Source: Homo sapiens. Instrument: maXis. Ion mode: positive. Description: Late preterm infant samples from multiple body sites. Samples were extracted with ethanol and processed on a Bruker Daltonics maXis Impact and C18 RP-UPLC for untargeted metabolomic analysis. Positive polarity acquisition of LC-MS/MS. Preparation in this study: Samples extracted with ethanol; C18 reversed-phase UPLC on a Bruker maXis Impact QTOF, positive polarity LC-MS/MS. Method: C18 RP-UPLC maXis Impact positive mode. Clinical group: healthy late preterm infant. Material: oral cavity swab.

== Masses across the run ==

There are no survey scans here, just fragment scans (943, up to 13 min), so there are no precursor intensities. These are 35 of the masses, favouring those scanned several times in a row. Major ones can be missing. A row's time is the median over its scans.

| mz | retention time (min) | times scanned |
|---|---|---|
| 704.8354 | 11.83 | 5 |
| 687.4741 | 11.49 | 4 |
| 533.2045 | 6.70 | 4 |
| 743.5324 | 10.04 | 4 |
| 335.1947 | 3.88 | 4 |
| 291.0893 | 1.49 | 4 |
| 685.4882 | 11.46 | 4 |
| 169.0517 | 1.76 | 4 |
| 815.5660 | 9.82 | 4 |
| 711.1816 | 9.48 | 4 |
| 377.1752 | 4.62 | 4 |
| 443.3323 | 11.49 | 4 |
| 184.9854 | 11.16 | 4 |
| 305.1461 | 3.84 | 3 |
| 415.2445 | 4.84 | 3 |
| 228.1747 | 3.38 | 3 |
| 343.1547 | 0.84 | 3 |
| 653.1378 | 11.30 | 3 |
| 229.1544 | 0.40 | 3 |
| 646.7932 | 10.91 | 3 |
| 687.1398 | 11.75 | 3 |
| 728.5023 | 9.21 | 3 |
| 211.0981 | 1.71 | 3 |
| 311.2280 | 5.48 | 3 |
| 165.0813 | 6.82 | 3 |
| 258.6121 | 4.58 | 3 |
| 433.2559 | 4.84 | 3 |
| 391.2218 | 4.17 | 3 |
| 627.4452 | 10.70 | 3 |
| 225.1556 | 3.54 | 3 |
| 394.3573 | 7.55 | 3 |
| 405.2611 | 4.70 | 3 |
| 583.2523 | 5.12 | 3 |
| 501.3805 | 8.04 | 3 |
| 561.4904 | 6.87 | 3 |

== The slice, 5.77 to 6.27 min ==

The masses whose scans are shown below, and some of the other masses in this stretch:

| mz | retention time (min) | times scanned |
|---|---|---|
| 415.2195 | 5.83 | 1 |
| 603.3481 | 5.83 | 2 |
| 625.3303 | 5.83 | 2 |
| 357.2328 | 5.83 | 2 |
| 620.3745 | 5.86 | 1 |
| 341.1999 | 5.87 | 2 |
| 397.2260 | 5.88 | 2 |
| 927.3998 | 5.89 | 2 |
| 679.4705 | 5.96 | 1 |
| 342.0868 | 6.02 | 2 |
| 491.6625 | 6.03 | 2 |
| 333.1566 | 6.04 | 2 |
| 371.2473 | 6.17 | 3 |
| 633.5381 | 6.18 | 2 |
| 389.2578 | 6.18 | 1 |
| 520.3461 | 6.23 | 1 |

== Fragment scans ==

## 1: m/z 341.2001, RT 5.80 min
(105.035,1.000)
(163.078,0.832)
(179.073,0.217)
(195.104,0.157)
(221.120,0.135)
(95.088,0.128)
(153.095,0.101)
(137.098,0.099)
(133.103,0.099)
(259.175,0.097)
By mass alone: 137.098 C9H13O+. No formula scored well. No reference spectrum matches.

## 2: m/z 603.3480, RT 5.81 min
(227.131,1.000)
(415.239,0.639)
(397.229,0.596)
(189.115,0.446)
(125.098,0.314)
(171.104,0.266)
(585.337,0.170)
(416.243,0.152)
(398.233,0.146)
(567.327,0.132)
Neutral losses: H2O to 585.337, 2 H2O to 567.327. By mass alone: 125.098 C8H13O+. No formula scored well. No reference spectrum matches.

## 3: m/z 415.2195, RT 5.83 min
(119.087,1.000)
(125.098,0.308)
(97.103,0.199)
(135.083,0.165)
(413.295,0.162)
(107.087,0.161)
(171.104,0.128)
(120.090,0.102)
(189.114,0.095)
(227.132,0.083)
Ion C23H31N2O5+, likely [M+H]+ of C23H30N2O5; structure open. Class: Carboxylic acids and derivatives. A better scan would help confirm this.
Peak formulas, by exact mass: m/z 97.103 C7H13+; m/z 107.087 C8H11+; m/z 119.087 C9H11+; m/z 125.098 C8H13O+; m/z 135.083 C9H11O+; m/z 189.114 C9H17O4+

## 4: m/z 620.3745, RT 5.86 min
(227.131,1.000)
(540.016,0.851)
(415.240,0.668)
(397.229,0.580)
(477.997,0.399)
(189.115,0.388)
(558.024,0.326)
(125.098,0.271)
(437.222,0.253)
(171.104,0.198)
No formula scored well. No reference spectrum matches.

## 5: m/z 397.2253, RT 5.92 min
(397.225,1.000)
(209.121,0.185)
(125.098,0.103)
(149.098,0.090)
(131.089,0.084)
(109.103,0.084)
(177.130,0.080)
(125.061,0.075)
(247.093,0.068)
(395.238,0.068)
By mass alone: 125.098 C8H13O+, 109.103 C8H13+. No formula scored well. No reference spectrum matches.

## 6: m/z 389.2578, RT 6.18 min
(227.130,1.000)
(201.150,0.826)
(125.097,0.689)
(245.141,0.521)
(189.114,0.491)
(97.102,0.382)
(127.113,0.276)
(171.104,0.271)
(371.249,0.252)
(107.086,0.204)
Ion formula probably C20H37O7+.
Peak formulas, by exact mass: m/z 97.102 C7H13+; m/z 107.086 C8H11+; m/z 125.097 C8H13O+; m/z 127.113 C8H15O+; m/z 171.104 C9H15O3+; m/z 189.114 C9H17O4+; m/z 201.150 C11H21O3+; m/z 227.130 C12H19O4+; m/z 245.141 C12H21O5+

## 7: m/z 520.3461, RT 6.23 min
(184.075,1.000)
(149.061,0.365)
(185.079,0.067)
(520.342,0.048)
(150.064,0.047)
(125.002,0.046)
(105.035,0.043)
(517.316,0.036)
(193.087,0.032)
Ion C26H51NO7P+, likely [M+H]+ of C26H50NO7P; structure open. Class: Glycerophospholipids.
Peak formulas, by exact mass: m/z 105.035 C7H5O+; m/z 125.002 C2H6O4P+; m/z 149.061 C9H9O2+; m/z 520.342 C26H51NO7P+ (precursor)

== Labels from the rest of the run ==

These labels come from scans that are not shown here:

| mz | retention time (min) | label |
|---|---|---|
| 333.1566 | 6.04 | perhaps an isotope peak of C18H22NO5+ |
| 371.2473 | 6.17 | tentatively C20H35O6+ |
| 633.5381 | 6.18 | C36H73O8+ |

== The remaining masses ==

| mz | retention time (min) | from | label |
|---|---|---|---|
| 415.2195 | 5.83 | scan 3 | probably C23H30N2O5 [M+H]+ |
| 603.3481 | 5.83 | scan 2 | unlabelled |
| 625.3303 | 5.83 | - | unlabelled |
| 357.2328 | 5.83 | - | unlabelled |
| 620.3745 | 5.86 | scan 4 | unlabelled |
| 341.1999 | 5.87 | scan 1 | unlabelled |
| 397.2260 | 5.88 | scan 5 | unlabelled |
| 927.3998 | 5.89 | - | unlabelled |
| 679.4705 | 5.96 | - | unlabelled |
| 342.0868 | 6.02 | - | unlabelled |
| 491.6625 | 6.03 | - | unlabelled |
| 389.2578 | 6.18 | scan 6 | tentatively C20H37O7+ |
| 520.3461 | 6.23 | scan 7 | probably C26H50NO7P [M+H]+ |